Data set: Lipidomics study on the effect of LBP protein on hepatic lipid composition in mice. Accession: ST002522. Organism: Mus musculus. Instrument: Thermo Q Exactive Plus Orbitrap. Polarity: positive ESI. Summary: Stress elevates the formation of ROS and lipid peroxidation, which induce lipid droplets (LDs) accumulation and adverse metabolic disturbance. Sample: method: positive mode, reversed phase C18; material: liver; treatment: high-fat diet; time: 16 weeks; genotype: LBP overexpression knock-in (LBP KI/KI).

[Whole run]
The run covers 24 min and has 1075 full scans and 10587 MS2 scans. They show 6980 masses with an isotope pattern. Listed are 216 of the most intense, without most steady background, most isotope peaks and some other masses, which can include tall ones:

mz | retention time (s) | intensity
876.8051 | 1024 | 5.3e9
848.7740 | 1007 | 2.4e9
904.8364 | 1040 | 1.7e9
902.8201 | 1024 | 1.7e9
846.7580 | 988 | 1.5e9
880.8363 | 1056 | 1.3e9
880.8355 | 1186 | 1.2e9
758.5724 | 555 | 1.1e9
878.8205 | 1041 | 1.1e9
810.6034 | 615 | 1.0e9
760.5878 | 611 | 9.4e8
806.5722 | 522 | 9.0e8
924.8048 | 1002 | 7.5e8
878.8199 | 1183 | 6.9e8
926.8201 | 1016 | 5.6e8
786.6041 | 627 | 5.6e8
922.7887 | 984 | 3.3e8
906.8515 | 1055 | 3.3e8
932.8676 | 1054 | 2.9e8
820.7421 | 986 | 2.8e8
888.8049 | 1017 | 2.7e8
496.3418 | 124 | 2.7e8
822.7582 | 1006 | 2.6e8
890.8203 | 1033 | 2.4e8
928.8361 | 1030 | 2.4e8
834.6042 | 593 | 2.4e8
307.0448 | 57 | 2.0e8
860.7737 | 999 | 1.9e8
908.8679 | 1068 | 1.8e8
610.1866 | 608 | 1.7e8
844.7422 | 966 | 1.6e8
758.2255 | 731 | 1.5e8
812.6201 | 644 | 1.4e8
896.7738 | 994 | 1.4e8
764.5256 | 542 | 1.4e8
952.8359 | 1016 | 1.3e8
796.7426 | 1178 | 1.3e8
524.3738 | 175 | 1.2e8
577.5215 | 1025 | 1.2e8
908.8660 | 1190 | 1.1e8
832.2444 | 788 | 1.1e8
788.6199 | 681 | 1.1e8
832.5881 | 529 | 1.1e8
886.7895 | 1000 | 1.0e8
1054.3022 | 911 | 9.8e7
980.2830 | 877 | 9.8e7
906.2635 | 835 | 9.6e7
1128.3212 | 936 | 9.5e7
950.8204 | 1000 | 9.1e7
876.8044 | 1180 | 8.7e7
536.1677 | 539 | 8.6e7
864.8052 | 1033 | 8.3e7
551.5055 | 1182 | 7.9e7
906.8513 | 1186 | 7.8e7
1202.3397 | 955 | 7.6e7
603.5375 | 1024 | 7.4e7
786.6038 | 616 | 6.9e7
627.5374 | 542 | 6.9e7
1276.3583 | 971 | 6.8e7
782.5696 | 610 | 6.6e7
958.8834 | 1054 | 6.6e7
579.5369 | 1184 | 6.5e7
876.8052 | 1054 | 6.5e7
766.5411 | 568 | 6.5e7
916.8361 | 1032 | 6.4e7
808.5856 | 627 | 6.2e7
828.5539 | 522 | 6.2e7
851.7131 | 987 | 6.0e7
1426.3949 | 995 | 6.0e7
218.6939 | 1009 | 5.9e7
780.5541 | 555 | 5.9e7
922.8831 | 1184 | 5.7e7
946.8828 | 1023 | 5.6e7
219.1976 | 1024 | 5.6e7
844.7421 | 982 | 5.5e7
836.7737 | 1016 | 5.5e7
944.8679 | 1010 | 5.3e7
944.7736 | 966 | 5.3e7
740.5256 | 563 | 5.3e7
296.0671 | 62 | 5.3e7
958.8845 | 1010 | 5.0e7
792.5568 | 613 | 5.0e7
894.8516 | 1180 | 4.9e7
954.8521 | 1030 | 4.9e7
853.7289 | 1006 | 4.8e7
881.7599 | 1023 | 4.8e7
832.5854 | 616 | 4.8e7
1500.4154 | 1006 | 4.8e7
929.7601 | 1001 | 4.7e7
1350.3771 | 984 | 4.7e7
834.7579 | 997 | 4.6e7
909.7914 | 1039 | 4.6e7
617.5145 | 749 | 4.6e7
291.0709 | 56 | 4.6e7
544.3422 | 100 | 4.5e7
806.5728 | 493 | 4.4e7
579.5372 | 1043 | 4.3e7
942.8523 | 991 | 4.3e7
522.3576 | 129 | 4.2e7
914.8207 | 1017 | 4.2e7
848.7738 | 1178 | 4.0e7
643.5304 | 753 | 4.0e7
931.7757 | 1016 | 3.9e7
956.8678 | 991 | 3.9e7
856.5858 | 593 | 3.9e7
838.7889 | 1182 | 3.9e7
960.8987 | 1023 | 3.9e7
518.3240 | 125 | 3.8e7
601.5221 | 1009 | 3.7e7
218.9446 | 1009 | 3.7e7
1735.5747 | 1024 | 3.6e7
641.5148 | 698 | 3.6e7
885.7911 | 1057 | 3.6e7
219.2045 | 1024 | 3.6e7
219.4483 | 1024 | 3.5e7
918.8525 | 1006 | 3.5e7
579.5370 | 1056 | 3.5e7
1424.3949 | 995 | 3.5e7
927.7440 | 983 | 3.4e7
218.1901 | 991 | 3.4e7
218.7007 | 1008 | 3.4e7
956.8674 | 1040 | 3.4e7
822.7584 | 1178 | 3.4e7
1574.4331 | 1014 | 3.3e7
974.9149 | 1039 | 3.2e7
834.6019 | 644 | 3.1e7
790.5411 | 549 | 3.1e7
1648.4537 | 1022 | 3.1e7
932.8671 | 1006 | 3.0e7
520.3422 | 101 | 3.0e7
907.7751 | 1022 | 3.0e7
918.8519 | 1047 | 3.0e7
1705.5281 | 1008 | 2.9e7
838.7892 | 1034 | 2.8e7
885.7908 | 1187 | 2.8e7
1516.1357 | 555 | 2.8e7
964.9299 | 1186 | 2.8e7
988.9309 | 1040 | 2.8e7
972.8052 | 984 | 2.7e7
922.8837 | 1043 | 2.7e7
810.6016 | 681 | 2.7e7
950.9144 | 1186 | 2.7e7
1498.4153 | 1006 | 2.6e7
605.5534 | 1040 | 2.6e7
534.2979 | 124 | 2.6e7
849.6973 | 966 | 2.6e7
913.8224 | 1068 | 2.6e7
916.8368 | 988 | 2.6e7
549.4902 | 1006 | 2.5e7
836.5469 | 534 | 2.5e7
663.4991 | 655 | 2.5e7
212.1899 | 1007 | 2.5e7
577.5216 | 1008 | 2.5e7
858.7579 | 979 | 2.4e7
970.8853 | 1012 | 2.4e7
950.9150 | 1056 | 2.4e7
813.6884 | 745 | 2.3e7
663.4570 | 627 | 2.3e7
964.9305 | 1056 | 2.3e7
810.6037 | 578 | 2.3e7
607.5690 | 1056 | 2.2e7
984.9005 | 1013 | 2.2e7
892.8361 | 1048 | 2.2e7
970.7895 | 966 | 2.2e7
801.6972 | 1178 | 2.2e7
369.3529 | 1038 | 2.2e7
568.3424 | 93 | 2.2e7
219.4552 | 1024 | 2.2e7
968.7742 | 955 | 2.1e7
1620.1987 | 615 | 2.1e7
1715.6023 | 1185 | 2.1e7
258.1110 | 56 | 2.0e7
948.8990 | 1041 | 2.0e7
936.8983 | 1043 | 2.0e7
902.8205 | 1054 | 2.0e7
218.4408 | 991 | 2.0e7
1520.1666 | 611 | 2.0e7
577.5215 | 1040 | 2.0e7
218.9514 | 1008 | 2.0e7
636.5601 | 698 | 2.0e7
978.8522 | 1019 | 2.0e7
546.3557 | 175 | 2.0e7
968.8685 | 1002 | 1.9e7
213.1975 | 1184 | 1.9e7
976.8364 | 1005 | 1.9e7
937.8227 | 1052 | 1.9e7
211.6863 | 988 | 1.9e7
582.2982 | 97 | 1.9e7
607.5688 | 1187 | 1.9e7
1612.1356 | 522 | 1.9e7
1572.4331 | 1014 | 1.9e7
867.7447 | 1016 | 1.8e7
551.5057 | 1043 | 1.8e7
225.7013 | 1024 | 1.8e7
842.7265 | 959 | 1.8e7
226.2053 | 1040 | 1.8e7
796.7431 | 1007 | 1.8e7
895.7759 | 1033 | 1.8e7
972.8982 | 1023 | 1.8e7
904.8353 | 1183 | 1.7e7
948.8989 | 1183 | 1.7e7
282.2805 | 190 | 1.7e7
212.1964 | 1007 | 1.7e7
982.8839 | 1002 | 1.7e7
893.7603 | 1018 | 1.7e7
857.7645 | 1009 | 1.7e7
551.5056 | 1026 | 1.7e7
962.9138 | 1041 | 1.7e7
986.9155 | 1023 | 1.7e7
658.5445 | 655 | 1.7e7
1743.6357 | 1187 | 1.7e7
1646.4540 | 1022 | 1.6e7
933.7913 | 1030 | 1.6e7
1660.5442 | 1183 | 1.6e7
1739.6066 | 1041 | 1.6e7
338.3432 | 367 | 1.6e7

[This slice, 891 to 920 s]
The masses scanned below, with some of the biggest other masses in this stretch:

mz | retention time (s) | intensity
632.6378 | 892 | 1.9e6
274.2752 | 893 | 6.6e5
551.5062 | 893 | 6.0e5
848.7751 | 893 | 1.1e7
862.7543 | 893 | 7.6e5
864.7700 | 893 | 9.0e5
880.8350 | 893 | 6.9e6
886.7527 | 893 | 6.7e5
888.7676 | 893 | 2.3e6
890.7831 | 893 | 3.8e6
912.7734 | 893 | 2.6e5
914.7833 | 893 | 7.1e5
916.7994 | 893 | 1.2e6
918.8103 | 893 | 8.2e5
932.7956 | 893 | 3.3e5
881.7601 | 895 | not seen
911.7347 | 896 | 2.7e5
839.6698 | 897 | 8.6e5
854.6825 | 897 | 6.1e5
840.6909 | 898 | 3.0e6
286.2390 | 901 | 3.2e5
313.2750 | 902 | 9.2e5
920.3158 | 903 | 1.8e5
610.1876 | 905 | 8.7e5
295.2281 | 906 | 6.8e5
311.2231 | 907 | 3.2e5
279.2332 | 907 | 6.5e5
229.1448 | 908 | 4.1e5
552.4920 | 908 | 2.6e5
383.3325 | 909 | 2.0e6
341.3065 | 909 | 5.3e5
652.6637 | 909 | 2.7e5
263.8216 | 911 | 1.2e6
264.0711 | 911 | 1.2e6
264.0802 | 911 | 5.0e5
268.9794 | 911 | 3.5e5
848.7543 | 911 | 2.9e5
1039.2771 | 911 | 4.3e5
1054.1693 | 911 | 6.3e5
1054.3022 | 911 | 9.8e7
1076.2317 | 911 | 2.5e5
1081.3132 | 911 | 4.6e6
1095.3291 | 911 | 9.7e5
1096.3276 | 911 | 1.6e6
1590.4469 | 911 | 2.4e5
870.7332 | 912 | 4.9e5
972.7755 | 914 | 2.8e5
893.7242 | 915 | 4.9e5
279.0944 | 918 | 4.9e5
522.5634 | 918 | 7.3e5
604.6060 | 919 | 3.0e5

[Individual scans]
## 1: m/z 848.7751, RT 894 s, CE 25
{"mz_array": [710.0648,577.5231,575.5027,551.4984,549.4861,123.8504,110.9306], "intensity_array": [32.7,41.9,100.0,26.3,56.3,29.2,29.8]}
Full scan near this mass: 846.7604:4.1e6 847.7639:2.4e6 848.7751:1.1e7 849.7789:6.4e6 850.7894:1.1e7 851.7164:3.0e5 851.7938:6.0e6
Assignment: Composition C53H102NO6+; not identified further. This scan alone may not settle the call.

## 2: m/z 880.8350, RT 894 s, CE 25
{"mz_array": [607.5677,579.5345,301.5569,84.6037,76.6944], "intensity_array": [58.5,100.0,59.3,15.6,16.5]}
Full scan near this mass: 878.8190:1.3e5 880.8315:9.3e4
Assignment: Composition C55H110NO6+; not identified further. This scan alone may not settle the call.

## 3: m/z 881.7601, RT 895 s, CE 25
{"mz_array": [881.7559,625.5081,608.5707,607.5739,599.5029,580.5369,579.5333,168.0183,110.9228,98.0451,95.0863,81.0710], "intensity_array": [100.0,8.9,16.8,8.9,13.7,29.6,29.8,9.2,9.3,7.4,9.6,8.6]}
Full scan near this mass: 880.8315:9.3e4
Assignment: By mass alone: 95.0863 C7H11+, 81.0710 C6H9+. No formula scored well. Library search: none.

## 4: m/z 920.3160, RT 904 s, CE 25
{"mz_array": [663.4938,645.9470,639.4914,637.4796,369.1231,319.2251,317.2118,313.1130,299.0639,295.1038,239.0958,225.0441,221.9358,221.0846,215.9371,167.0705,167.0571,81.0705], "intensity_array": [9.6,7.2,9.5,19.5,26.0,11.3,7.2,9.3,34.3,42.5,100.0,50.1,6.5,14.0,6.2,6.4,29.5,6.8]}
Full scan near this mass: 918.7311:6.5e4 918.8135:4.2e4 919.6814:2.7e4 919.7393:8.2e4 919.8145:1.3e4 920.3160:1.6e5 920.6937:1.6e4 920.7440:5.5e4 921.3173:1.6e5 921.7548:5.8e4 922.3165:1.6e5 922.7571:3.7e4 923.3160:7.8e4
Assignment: Likely siloxane background ion.

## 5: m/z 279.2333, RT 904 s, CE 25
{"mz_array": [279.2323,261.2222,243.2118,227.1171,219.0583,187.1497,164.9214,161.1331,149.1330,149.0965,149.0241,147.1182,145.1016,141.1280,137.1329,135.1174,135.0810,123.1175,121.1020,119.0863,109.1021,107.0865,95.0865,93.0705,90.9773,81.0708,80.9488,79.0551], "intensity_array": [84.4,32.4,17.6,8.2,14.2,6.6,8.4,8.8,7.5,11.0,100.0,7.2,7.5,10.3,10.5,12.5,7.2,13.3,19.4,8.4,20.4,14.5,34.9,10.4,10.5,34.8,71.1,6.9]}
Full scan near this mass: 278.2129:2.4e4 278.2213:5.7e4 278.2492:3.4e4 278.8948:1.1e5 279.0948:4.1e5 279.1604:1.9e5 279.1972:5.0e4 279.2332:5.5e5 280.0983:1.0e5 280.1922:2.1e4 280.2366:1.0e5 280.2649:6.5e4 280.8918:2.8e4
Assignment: Composition C18H31O2+; not identified further. The spectrum may be mixed.

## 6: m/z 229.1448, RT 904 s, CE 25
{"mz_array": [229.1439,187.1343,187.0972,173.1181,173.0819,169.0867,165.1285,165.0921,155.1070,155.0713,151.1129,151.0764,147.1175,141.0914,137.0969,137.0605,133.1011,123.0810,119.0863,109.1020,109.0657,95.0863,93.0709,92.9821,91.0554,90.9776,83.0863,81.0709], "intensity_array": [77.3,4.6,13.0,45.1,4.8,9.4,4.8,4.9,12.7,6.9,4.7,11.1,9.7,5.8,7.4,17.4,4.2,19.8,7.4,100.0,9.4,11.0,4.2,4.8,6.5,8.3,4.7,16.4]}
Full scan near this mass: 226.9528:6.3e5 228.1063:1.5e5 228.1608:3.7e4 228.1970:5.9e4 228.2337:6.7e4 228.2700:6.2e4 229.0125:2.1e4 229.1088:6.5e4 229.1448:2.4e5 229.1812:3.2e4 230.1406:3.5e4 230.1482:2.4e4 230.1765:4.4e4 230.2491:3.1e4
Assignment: Likely formula C12H20O4 ([M+H]+, ion C12H21O4+).
Peak assignments: 229.1439 C12H21O4+ (precursor); 187.1343 C10H19O3+; 187.0972 C9H15O4+; 173.1181 C9H17O3+; 173.0819 C8H13O4+; 169.0867 C9H13O3+; 165.1285 C11H17O+; 165.0921 C10H13O2+; 155.1070 C9H15O2+; 155.0713 C8H11O3+; 151.1129 C10H15O+; 151.0764 C9H11O2+; 147.1175 C11H15+; 141.0914 C8H13O2+; 137.0969 C9H13O+; 123.0810 C8H11O+; 119.0863 C9H11+; 109.1020 C8H13+; 109.0657 C7H9O+; 95.0863 C7H11+; 93.0709 C7H9+; 91.0554 C7H7+; 83.0863 C6H11+; 81.0709 C6H9+

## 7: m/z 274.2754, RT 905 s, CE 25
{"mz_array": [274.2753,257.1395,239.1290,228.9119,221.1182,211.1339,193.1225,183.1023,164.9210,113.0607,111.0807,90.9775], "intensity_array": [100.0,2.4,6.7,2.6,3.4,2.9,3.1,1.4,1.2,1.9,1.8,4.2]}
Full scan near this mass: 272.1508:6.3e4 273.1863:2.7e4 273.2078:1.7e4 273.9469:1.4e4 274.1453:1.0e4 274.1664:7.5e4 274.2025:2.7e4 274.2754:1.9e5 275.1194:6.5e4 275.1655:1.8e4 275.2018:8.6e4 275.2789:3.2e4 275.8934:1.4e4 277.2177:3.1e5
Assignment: Tentative composition C16H36NO2+.

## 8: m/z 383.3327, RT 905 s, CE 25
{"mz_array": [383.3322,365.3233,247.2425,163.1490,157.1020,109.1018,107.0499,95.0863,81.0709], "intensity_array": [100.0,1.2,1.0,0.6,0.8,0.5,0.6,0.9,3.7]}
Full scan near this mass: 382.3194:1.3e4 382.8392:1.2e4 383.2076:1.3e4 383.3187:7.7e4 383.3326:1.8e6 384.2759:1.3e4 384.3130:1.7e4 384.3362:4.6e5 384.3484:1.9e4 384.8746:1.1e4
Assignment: [M+H]+ of C27H42O; best candidate, uncertain: 3,5-cholestadien-7-one, CC(C)CCCC(C)C1CCC2C3C(=O)C=C4C=CCCC4(C)C3CCC12C.
Possible structures (probability): 3,5-cholestadien-7-one, CC(C)CCCC(C)C1CCC2C3C(=O)C=C4C=CCCC4(C)C3CCC12C as [M+H]+ (0.51); CC(C)CCCC(C)C1CCC2C3=CC=C4CC(=O)CCC4(C)C3CCC21C as [M+H]+ (0.13); 7-Oxocholesterol, CC(C)CCCC(C)C1CCC2C3C(=O)C=C4CC(O)CCC4(C)C3CCC12C as [M+H-H2O]+ (0.04); CC(C)CCCC(C)C1CCC2C3C(C=O)=C4C=CCCC4(C)C3CCC12C as [M+H]+ (0.04); none of these (0.28)
Peak assignments: 383.3322 C27H43O+ (precursor); 365.3233 C27H41+; 163.1490 C12H19+; 157.1020 C12H13+; 109.1018 C8H13+; 107.0499 C7H7O+; 95.0863 C7H11+; 81.0709 C6H9+

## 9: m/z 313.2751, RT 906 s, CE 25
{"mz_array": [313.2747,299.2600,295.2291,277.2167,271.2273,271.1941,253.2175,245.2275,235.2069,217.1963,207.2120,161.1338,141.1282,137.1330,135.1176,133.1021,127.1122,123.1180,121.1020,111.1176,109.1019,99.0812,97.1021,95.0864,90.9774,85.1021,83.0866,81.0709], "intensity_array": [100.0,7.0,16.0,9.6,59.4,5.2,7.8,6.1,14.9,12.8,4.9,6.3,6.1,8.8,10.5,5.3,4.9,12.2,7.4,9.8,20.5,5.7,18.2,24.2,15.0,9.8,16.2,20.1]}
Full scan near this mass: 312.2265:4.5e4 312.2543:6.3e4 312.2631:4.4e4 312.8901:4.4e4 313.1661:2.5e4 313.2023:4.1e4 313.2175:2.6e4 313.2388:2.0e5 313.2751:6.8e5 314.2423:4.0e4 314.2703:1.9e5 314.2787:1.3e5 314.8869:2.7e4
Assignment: Composition C19H37O3+; not identified further. Possibly formed in the source.
Peak assignments: 313.2747 C19H37O3+ (precursor); 299.2600 C18H35O3+; 253.2175 C16H29O2+; 245.2275 C18H29+; 235.2069 C16H27O+; 217.1963 C16H25+; 207.2120 C15H27+; 161.1338 C12H17+; 141.1282 C9H17O+; 137.1330 C10H17+; 135.1176 C10H15+; 133.1021 C10H13+; 127.1122 C8H15O+; 123.1180 C9H15+; 121.1020 C9H13+; 111.1176 C8H15+; 109.1019 C8H13+; 99.0812 C6H11O+; 97.1021 C7H13+; 95.0864 C7H11+; 85.1021 C6H13+; 83.0866 C6H11+; 81.0709 C6H9+

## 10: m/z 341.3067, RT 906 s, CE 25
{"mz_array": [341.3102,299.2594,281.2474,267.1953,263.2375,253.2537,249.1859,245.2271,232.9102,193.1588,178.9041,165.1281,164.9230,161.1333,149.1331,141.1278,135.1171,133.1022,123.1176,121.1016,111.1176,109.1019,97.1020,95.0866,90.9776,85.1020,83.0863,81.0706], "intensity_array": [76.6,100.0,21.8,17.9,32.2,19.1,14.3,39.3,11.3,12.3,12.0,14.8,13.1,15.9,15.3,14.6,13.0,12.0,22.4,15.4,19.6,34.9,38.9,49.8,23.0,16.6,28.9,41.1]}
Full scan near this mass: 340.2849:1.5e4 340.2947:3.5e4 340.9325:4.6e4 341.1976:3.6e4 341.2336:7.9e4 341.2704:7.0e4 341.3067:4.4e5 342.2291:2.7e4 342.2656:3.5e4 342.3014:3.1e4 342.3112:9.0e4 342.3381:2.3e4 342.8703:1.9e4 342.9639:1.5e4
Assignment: Ranked ion formulas (unconfirmed): C21H41O3+ 0.85. If C21H41O3+: assigned ions: 299.2594 C18H35O3+, 253.2537 C17H33O+, 165.1281 C11H17O+, 161.1333 C12H17+, 149.1331 C11H17+, 141.1278 C9H17O+, 135.1171 C10H15+, 133.1022 C10H13+, 123.1176 C9H15+, 121.1016 C9H13+, 111.1176 C8H15+, 109.1019 C8H13+, 97.1020 C7H13+, 95.0866 C7H11+, 85.1020 C6H13+, 83.0863 C6H11+, 81.0706 C6H9+. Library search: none.

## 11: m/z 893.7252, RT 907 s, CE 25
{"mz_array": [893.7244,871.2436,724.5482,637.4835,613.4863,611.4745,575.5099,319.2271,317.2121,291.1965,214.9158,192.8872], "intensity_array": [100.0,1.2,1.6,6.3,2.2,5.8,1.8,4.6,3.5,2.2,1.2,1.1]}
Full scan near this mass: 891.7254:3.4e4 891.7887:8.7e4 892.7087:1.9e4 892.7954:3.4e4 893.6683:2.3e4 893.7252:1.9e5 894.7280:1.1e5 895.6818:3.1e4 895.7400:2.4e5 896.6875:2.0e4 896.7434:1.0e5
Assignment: Tentative composition C55H98NaO7+.
Peak assignments: 893.7244 C55H98NaO7+ (precursor); 637.4835 C39H66NaO5+; 611.4745 C39H63O5+; 575.5099 C37H67O4+; 319.2271 C18H32NaO3+; 317.2121 C18H30NaO3+; 291.1965 C16H28NaO3+

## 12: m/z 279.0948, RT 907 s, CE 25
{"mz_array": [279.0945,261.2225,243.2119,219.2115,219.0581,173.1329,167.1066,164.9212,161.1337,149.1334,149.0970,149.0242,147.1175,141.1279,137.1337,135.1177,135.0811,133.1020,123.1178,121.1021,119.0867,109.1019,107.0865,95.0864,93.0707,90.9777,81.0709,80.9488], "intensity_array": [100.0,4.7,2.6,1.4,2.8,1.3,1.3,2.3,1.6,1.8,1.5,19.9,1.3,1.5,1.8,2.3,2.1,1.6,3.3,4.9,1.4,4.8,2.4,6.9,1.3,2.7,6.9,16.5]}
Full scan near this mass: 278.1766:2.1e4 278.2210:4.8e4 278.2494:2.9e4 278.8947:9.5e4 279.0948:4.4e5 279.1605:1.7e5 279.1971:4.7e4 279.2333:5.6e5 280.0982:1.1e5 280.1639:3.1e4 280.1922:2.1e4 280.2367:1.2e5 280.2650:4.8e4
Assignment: Tentative composition C18H16OP+. This scan alone may not settle the call. The spectrum may be mixed.

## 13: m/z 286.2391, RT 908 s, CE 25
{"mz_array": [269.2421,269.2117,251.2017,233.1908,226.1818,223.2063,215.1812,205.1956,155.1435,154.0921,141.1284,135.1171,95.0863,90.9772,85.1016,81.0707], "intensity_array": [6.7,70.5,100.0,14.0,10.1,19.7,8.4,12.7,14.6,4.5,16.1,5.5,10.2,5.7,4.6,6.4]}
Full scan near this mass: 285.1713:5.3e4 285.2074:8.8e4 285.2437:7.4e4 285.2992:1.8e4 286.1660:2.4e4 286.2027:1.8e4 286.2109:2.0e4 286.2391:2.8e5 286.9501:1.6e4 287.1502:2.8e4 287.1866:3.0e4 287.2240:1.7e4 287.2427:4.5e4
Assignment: Likely formula C16H28O3 ([M+NH4]+, ion C16H32NO3+).
Peak assignments: 251.2017 C16H27O2+; 226.1818 C13H24NO2+; 215.1812 C16H23+; 155.1435 C10H19O+; 141.1284 C9H17O+; 135.1171 C10H15+; 95.0863 C7H11+; 85.1016 C6H13+; 81.0707 C6H9+

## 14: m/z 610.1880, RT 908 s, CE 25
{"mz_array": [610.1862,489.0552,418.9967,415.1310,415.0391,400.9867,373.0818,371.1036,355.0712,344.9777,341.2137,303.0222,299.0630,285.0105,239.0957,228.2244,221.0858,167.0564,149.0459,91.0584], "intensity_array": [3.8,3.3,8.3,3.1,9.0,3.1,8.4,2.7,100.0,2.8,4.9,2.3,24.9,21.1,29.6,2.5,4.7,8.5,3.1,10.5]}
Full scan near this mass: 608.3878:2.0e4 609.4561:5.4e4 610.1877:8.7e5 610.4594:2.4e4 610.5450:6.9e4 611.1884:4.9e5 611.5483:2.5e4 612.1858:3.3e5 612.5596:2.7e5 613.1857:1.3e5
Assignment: Likely siloxane background ion.

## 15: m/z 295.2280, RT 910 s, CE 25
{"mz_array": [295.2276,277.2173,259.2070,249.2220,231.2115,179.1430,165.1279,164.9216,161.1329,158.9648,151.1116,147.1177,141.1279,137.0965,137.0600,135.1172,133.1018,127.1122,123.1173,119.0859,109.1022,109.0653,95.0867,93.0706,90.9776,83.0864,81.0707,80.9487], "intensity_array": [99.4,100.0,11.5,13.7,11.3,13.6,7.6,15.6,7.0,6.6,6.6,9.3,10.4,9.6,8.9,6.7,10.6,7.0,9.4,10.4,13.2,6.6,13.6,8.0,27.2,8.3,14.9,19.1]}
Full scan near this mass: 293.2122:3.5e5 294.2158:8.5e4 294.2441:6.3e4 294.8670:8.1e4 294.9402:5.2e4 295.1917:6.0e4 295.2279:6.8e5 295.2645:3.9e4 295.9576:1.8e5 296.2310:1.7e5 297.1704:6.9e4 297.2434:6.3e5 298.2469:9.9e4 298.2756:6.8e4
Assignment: Composition C18H31O3+; not identified further.

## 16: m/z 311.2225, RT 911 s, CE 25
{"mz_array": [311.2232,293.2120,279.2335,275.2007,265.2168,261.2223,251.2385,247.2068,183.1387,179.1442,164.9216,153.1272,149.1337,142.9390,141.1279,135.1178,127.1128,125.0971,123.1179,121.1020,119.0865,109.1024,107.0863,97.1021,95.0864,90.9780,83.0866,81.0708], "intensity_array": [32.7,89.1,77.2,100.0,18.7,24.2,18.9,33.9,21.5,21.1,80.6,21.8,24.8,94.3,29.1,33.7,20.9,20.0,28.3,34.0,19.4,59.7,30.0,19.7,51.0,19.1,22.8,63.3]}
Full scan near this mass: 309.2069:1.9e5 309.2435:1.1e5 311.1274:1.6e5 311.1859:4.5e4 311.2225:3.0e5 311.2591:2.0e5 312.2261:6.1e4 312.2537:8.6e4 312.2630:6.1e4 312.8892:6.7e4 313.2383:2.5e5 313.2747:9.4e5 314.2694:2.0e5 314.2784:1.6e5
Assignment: Composition C18H31O4+; not identified further. The spectrum may be mixed.
Peak assignments: 311.2232 C18H31O4+ (precursor); 247.2068 C17H27O+; 183.1387 C11H19O2+; 179.1442 C12H19O+; 149.1337 C11H17+; 141.1279 C9H17O+; 135.1178 C10H15+; 127.1128 C8H15O+; 125.0971 C8H13O+; 123.1179 C9H15+; 121.1020 C9H13+; 119.0865 C9H11+; 109.1024 C8H13+; 107.0863 C8H11+; 97.1021 C7H13+; 95.0864 C7H11+; 83.0866 C6H11+; 81.0708 C6H9+

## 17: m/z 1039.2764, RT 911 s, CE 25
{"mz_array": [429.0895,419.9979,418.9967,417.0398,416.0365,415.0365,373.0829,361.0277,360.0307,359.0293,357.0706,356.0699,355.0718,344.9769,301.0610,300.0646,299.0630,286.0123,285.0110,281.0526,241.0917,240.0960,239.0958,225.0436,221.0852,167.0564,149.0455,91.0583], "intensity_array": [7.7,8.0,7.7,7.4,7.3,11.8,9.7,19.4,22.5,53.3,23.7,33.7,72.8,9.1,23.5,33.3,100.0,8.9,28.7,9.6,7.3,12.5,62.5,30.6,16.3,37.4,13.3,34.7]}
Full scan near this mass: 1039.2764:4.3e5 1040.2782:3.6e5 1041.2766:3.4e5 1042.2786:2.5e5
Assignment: Likely siloxane background ion.

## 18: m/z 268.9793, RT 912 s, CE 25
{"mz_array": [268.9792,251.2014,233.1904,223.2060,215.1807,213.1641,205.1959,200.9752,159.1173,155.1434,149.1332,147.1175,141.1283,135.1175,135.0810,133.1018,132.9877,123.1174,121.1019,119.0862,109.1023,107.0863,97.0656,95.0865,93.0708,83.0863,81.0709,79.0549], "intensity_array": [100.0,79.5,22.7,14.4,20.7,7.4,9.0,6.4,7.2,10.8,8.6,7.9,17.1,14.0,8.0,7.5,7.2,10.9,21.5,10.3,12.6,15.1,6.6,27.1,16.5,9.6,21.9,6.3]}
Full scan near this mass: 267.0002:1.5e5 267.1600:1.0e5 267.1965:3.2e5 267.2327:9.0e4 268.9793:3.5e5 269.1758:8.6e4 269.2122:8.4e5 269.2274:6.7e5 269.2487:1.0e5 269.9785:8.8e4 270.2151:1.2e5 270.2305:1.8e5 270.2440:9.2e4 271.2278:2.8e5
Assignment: No formula scored well. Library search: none. The spectrum may be mixed.

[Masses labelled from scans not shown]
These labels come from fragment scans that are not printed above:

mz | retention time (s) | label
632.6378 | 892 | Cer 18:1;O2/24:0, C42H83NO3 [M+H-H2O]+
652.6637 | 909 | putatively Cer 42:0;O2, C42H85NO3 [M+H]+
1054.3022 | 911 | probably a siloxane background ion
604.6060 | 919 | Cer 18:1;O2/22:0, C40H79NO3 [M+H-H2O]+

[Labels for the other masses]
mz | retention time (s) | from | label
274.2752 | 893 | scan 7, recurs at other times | tentatively C16H36NO2+ (perhaps background, or a peak's tail)
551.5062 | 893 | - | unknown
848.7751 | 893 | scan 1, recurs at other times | probably C53H102NO6+ (perhaps background, or a peak's tail)
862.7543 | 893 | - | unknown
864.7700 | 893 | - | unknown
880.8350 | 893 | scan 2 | probably C55H110NO6+
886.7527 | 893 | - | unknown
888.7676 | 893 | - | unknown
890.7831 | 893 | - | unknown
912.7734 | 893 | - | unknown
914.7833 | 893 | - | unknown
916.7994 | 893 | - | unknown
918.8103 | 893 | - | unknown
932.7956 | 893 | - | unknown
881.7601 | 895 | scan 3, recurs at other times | unknown (perhaps background, or a peak's tail)
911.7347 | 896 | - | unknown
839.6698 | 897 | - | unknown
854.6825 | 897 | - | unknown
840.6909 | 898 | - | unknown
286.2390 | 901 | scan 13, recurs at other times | probably C16H28O3 [M+NH4]+ (perhaps background, or a peak's tail)
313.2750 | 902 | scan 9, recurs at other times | C19H37O3+ (perhaps background, or a peak's tail)
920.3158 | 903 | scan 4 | probably a siloxane background ion
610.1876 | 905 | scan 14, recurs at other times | probably a siloxane background ion (perhaps background, or a peak's tail)
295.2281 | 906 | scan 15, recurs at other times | probably C18H31O3+ (perhaps background, or a peak's tail)
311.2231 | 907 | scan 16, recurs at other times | C18H31O4+ (the spectrum may be mixed) (perhaps background, or a peak's tail)
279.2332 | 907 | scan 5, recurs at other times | probably C18H31O2+ (the spectrum may be mixed) (perhaps background, or a peak's tail)
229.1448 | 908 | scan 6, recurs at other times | probably C12H20O4 [M+H]+ (perhaps background, or a peak's tail)
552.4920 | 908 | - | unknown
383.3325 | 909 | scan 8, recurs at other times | tentatively 3,5-cholestadien-7-one, C27H42O [M+H]+ (perhaps background, or a peak's tail)
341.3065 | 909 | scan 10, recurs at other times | unknown (perhaps background, or a peak's tail)
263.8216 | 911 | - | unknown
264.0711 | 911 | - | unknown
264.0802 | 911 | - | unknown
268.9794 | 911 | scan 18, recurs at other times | unknown (perhaps background, or a peak's tail)
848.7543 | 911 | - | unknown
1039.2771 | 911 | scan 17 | probably a siloxane background ion
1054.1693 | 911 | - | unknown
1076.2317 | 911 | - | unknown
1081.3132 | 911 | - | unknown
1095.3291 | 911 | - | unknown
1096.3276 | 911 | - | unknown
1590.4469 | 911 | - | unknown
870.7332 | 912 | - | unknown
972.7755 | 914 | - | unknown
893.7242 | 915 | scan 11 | tentatively C55H98NaO7+
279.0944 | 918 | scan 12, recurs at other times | tentatively C18H16OP+ (the spectrum may be mixed) (perhaps background, or a peak's tail)
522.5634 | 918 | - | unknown